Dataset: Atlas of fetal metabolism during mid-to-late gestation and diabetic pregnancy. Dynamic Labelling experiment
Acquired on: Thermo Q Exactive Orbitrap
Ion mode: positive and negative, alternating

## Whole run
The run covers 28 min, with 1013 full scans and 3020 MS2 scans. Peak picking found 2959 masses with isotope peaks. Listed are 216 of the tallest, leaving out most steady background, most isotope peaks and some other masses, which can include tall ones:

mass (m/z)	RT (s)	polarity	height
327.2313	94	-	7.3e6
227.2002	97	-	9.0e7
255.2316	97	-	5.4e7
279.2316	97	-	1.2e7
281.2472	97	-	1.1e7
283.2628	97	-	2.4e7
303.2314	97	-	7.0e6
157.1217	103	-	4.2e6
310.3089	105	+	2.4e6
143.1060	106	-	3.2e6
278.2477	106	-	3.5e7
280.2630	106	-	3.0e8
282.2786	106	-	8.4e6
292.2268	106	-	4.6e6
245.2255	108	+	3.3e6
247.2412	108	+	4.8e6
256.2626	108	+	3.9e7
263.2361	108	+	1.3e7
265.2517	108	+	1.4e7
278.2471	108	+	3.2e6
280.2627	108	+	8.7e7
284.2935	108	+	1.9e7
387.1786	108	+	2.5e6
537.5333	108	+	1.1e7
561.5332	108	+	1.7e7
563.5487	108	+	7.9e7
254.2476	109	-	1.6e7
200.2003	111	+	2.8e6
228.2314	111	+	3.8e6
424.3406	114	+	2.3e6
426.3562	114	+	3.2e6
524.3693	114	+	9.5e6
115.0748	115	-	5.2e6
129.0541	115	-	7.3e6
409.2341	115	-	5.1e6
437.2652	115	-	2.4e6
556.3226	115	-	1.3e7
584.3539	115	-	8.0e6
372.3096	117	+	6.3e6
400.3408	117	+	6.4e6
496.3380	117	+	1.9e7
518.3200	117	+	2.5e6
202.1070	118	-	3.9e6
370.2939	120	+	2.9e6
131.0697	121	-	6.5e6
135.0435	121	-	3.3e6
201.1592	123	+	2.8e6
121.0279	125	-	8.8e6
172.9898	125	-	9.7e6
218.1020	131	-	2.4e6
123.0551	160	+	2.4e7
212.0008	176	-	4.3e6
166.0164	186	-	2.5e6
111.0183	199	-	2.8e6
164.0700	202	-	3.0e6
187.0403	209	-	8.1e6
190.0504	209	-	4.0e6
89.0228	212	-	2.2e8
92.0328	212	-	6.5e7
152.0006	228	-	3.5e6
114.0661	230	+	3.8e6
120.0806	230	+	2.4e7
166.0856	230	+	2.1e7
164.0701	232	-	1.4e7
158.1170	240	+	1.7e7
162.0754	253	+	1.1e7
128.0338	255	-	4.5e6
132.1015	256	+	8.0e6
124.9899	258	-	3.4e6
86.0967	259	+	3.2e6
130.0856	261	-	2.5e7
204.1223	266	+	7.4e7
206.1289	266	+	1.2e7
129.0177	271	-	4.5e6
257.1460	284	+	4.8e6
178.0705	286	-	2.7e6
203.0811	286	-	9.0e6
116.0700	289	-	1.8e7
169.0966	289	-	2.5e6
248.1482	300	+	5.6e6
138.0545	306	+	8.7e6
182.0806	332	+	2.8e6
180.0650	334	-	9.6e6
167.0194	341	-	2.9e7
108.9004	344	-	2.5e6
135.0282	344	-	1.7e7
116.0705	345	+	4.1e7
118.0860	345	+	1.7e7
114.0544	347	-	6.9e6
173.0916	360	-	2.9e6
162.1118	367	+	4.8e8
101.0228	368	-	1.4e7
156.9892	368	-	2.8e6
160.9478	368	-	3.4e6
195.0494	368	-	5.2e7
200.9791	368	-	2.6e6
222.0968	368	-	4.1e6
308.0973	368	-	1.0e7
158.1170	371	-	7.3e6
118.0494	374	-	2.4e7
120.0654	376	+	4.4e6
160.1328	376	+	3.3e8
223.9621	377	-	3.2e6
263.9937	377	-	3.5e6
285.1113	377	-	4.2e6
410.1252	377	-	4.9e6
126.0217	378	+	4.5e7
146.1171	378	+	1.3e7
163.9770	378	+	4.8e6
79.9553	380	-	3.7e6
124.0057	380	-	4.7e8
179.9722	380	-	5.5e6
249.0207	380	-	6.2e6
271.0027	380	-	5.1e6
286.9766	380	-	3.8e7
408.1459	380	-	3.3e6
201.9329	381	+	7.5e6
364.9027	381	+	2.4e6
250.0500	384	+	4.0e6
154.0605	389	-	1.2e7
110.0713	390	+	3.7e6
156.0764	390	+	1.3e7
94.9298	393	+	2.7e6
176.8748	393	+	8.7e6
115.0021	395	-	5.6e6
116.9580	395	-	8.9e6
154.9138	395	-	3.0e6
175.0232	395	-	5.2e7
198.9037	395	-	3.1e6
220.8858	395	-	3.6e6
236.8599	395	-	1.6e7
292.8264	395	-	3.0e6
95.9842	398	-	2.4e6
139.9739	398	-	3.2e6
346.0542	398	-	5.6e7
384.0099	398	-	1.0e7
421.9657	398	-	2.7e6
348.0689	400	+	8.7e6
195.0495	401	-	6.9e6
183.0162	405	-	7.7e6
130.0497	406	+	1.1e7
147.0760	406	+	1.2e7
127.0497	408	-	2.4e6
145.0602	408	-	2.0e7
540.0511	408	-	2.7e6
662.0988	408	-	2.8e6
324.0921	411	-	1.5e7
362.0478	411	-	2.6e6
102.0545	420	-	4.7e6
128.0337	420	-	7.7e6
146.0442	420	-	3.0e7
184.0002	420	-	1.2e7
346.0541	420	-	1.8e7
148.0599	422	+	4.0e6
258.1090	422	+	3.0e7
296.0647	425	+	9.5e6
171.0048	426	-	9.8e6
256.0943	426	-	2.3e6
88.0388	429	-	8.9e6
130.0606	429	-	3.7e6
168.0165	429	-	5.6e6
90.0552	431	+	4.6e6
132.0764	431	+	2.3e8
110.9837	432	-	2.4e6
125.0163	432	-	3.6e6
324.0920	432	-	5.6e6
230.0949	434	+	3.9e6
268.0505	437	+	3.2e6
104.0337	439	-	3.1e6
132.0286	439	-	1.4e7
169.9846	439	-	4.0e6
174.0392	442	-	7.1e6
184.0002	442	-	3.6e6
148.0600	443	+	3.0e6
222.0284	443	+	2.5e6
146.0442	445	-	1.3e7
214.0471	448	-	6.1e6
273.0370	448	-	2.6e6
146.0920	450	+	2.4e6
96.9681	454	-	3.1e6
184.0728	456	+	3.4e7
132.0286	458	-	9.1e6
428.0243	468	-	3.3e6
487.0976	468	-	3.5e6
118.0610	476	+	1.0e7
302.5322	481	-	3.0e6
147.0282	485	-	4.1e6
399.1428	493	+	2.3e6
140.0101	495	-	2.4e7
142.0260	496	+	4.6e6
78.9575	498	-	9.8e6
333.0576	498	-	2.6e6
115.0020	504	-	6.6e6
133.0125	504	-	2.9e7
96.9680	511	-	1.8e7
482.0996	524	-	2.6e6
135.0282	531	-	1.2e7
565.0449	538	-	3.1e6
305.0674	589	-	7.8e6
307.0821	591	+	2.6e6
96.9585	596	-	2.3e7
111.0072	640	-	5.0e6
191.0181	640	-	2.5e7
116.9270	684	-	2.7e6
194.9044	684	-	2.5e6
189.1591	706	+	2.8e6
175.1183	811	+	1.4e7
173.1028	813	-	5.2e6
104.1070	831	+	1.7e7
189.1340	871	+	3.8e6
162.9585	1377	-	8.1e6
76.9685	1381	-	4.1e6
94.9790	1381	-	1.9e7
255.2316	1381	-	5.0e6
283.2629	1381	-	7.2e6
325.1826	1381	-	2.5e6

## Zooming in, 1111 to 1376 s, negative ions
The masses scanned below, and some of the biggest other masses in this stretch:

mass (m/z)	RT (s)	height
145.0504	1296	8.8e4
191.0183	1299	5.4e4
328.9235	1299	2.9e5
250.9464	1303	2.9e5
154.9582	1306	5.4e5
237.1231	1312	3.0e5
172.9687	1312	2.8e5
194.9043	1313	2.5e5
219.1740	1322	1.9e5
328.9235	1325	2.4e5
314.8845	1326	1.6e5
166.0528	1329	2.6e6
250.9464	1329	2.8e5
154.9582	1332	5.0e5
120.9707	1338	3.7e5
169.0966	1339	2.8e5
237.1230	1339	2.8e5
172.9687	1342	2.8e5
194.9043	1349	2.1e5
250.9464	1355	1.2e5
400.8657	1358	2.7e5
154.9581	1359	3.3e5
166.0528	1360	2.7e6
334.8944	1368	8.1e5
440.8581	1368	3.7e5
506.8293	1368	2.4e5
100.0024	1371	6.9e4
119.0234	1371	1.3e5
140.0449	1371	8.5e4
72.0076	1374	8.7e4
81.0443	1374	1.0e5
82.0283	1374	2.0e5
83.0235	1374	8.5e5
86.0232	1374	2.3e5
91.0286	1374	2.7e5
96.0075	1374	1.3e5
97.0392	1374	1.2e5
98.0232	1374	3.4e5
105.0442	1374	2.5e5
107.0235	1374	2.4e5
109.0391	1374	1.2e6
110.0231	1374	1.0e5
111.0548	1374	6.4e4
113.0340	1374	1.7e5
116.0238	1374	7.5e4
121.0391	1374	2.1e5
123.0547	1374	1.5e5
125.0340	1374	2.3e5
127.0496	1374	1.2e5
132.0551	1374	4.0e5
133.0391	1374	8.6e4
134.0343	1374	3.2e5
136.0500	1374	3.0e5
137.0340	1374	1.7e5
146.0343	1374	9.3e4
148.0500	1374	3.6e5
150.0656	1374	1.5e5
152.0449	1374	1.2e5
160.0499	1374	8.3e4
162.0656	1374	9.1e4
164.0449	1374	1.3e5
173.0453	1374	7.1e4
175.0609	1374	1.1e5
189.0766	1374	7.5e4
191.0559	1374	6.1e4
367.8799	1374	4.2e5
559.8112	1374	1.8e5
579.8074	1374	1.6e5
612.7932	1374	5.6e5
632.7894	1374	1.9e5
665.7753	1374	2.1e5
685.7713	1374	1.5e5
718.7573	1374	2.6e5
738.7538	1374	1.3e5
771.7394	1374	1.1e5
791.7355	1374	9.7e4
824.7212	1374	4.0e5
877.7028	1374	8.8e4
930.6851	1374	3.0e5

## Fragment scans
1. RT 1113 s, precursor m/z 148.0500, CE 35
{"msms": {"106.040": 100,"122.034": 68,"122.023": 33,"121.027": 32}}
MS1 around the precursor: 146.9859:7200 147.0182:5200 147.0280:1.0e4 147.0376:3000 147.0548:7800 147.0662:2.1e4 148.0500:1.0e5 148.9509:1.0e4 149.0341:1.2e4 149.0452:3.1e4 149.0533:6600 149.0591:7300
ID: Tentative composition C7H6N3O-. A better scan would help confirm this.

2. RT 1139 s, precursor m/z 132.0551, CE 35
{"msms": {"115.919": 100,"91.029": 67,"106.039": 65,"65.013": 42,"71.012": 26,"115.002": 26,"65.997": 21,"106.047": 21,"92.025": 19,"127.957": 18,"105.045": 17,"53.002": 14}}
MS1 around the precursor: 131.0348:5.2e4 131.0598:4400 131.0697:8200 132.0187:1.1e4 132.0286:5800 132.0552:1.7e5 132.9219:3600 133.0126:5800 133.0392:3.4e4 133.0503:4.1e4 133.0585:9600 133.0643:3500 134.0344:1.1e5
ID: Mass differences fit HCN to 105.045. Small ions: 92.025 C4H2N3-.

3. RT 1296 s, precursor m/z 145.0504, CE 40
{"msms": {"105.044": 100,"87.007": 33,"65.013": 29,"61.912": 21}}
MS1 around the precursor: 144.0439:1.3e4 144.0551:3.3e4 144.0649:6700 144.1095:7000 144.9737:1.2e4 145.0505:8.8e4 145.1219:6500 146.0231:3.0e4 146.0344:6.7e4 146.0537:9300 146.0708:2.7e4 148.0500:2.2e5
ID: Tentative composition C6H9O4-. Much of the strong signal is not assigned to this ion.

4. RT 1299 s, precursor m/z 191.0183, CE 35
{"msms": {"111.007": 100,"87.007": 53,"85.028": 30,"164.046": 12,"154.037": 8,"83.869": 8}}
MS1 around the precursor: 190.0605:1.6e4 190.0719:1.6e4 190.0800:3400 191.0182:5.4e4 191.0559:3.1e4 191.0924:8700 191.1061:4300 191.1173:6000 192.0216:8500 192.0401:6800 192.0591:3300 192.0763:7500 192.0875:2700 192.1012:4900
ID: The ion is C6H7O7-. A better scan would help confirm this. Much of the strong signal is not assigned to this ion. The spectrum may be mixed.

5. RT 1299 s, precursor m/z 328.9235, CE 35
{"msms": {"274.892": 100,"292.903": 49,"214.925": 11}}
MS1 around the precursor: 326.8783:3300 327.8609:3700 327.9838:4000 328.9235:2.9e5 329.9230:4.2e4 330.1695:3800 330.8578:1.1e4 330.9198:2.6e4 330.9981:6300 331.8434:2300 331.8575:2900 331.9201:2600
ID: Likely inorganic or metal-containing ion.

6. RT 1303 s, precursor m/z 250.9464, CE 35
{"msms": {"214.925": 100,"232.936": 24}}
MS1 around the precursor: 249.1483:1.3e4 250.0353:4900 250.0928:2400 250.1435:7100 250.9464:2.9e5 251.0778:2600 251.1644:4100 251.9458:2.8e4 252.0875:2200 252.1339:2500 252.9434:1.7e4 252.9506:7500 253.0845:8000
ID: Likely inorganic or metal-containing ion.

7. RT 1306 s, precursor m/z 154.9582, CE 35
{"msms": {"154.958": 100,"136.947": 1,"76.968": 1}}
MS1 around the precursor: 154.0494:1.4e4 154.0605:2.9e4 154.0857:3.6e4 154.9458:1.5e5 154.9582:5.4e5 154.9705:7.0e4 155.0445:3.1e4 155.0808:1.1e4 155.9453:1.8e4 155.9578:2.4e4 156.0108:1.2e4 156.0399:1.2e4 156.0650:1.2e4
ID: Likely inorganic or metal-containing ion. A better scan would help confirm this.

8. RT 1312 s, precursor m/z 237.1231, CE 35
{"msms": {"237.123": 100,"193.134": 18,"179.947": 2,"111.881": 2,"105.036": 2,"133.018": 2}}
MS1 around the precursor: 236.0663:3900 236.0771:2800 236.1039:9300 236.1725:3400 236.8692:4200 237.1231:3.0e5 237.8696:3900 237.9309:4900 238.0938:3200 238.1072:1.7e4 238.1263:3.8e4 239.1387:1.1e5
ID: Tentative composition C12H17N2O3-.
Assigned peaks:
- 237.123: C12H17N2O3- precursor
- 193.134: C11H17N2O- (loss of CO2)

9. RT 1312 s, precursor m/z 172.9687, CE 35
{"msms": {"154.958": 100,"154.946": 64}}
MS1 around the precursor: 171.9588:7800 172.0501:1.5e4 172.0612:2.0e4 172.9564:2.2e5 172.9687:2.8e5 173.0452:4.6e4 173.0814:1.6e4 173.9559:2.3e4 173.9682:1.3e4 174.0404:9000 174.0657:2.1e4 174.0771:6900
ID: Likely inorganic or metal-containing ion. The spectrum may be mixed.

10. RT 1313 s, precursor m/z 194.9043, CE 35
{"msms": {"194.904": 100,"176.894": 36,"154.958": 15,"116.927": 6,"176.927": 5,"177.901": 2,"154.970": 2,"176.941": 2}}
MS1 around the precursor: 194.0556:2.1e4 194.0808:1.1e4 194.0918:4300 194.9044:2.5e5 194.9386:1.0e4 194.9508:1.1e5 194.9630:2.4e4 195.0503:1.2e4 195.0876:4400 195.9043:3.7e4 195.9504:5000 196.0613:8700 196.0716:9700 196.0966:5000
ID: Likely inorganic or metal-containing ion.

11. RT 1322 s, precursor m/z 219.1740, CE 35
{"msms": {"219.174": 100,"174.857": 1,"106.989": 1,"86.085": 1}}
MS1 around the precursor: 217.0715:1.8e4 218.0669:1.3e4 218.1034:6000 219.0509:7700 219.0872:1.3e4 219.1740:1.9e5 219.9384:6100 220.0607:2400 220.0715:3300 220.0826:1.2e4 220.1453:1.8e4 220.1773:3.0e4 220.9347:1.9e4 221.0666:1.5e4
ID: Tentative composition C15H23O-.

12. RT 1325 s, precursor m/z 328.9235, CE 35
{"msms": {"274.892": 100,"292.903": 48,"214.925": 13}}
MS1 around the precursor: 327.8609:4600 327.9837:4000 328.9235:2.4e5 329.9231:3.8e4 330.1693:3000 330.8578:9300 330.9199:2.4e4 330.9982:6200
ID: Likely inorganic or metal-containing ion.

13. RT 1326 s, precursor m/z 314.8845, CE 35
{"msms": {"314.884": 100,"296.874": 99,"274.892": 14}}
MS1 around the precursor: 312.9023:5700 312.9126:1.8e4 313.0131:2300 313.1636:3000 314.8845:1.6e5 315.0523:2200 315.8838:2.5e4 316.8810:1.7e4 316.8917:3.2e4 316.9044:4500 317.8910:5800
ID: Likely inorganic or metal-containing ion.

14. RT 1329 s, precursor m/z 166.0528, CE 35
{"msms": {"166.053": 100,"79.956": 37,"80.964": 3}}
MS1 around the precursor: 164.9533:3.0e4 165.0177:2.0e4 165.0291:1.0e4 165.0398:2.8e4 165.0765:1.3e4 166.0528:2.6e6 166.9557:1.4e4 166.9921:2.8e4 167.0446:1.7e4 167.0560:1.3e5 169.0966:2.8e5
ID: Likely inorganic or metal-containing ion. A better scan would help confirm this.

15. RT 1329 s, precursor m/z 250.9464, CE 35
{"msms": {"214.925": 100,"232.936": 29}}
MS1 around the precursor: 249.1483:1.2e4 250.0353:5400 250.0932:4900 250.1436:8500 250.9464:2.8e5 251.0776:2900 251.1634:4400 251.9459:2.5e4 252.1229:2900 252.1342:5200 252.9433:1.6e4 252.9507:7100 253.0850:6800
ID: Likely inorganic or metal-containing ion.

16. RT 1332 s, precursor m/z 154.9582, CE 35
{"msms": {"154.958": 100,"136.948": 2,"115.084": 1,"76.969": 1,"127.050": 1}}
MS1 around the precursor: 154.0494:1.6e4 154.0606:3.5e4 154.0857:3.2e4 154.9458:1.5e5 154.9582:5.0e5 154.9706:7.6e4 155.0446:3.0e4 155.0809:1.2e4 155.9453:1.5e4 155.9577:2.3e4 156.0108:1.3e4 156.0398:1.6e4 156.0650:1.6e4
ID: Likely inorganic or metal-containing ion.

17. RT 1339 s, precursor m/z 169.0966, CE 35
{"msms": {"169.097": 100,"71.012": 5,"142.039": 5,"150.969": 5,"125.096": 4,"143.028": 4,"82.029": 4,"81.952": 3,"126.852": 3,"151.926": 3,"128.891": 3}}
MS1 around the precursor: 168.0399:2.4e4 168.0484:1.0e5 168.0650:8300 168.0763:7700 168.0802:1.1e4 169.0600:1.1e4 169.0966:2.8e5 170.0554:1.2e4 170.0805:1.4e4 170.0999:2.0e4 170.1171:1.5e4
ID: Tentative composition C8H13N2O2-. The call may need more than this one scan.

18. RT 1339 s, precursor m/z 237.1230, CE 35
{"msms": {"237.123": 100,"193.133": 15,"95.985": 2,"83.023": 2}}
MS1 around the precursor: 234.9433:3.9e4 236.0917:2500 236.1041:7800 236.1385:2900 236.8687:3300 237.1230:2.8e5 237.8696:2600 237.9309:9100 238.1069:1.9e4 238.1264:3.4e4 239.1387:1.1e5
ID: Tentative composition C12H17N2O3-. A better scan would help confirm this.

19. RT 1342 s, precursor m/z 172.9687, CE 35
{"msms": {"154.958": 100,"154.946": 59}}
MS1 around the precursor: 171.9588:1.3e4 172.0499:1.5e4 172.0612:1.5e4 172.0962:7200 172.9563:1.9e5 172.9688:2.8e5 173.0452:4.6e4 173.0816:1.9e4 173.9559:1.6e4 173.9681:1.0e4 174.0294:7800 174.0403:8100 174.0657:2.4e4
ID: Likely inorganic or metal-containing ion. The spectrum may be mixed.

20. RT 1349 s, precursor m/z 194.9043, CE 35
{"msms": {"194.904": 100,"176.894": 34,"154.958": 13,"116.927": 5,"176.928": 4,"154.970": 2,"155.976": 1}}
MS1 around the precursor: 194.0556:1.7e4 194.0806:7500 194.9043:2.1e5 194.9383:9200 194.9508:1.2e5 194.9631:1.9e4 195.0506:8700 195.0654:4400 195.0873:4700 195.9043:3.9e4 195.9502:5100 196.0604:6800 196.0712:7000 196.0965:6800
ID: Likely inorganic or metal-containing ion.

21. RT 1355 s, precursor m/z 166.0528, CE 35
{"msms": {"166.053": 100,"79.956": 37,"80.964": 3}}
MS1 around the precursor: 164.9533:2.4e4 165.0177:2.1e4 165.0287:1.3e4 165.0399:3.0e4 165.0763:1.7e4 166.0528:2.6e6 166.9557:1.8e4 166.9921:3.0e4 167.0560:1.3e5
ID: Likely inorganic or metal-containing ion. A better scan would help confirm this.

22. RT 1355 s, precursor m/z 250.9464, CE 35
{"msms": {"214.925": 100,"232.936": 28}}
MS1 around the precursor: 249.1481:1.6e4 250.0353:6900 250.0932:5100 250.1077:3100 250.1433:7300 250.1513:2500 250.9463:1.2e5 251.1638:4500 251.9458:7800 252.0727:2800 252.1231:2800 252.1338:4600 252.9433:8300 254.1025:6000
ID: Likely inorganic or metal-containing ion.

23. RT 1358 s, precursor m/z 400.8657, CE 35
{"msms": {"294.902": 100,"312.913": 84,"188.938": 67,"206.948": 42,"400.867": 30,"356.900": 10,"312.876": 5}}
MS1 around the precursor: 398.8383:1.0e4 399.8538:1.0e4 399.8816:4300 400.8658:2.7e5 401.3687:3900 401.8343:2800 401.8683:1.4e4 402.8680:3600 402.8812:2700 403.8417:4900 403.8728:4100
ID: Likely inorganic or metal-containing ion.

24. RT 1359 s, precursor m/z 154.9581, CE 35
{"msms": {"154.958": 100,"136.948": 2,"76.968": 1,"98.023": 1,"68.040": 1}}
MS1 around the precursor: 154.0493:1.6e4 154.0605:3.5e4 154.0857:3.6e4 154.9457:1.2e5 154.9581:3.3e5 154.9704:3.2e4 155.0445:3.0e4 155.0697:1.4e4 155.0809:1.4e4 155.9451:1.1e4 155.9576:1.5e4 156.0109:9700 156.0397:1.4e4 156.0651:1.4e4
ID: Likely inorganic or metal-containing ion. A better scan would help confirm this.

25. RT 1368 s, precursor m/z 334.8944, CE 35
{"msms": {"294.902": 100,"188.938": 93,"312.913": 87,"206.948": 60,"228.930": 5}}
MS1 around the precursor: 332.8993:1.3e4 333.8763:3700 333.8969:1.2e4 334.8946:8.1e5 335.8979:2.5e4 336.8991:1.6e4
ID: Likely inorganic or metal-containing ion.

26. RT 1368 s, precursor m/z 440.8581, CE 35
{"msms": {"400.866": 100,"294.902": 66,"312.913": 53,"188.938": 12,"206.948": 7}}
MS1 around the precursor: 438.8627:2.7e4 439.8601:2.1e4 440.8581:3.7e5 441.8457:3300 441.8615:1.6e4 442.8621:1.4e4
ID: Likely inorganic or metal-containing ion.

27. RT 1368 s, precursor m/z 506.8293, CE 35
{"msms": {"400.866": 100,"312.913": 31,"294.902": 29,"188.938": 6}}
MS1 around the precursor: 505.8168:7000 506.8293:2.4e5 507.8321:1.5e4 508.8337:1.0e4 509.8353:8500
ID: Likely inorganic or metal-containing ion.

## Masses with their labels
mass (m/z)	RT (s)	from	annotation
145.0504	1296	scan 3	tentatively C6H9O4- (the spectrum may be mixed)
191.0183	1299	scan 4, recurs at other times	probably C6H7O7- (the spectrum may be mixed) (perhaps background, or a peak's tail)
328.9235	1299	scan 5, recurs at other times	probably an inorganic or metal-containing ion (perhaps background, or a peak's tail)
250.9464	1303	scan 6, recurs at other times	probably an inorganic or metal-containing ion (perhaps background, or a peak's tail)
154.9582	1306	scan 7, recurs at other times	probably an inorganic or metal-containing ion (perhaps background, or a peak's tail)
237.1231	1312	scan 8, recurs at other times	tentatively C12H17N2O3- (perhaps background, or a peak's tail)
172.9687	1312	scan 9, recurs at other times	probably an inorganic or metal-containing ion (perhaps background, or a peak's tail)
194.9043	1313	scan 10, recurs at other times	probably an inorganic or metal-containing ion (perhaps background, or a peak's tail)
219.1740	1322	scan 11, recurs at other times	tentatively C15H23O- (perhaps background, or a peak's tail)
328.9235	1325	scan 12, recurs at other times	probably an inorganic or metal-containing ion (perhaps background, or a peak's tail)
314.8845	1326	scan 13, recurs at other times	probably an inorganic or metal-containing ion (perhaps background, or a peak's tail)
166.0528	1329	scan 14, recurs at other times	probably an inorganic or metal-containing ion (perhaps background, or a peak's tail)
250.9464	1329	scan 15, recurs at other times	probably an inorganic or metal-containing ion (perhaps background, or a peak's tail)
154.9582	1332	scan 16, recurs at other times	probably an inorganic or metal-containing ion (perhaps background, or a peak's tail)
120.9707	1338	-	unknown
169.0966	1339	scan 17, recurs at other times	tentatively C8H13N2O2- (perhaps background, or a peak's tail)
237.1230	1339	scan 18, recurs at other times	tentatively C12H17N2O3- (perhaps background, or a peak's tail)
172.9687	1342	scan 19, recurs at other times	probably an inorganic or metal-containing ion (perhaps background, or a peak's tail)
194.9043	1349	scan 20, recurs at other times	probably an inorganic or metal-containing ion (perhaps background, or a peak's tail)
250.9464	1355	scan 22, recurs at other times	probably an inorganic or metal-containing ion (perhaps background, or a peak's tail)
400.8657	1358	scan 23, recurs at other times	probably an inorganic or metal-containing ion (perhaps background, or a peak's tail)
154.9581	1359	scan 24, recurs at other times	probably an inorganic or metal-containing ion (perhaps background, or a peak's tail)
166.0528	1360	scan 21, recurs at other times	probably an inorganic or metal-containing ion (perhaps background, or a peak's tail)
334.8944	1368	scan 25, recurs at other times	probably an inorganic or metal-containing ion (perhaps background, or a peak's tail)
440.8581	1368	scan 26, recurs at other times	probably an inorganic or metal-containing ion (perhaps background, or a peak's tail)
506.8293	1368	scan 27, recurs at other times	probably an inorganic or metal-containing ion (perhaps background, or a peak's tail)
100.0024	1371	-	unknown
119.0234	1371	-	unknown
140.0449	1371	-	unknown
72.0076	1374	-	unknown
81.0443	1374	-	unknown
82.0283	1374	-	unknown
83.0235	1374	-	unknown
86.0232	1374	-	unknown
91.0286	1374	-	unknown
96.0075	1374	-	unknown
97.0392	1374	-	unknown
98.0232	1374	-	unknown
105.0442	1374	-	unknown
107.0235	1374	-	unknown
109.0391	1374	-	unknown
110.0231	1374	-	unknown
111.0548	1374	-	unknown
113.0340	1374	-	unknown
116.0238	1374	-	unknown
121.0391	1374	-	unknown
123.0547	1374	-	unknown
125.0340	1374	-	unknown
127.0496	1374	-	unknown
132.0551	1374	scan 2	unknown
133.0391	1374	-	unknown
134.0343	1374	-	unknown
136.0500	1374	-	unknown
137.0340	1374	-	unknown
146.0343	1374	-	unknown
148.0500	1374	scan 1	tentatively C7H6N3O-
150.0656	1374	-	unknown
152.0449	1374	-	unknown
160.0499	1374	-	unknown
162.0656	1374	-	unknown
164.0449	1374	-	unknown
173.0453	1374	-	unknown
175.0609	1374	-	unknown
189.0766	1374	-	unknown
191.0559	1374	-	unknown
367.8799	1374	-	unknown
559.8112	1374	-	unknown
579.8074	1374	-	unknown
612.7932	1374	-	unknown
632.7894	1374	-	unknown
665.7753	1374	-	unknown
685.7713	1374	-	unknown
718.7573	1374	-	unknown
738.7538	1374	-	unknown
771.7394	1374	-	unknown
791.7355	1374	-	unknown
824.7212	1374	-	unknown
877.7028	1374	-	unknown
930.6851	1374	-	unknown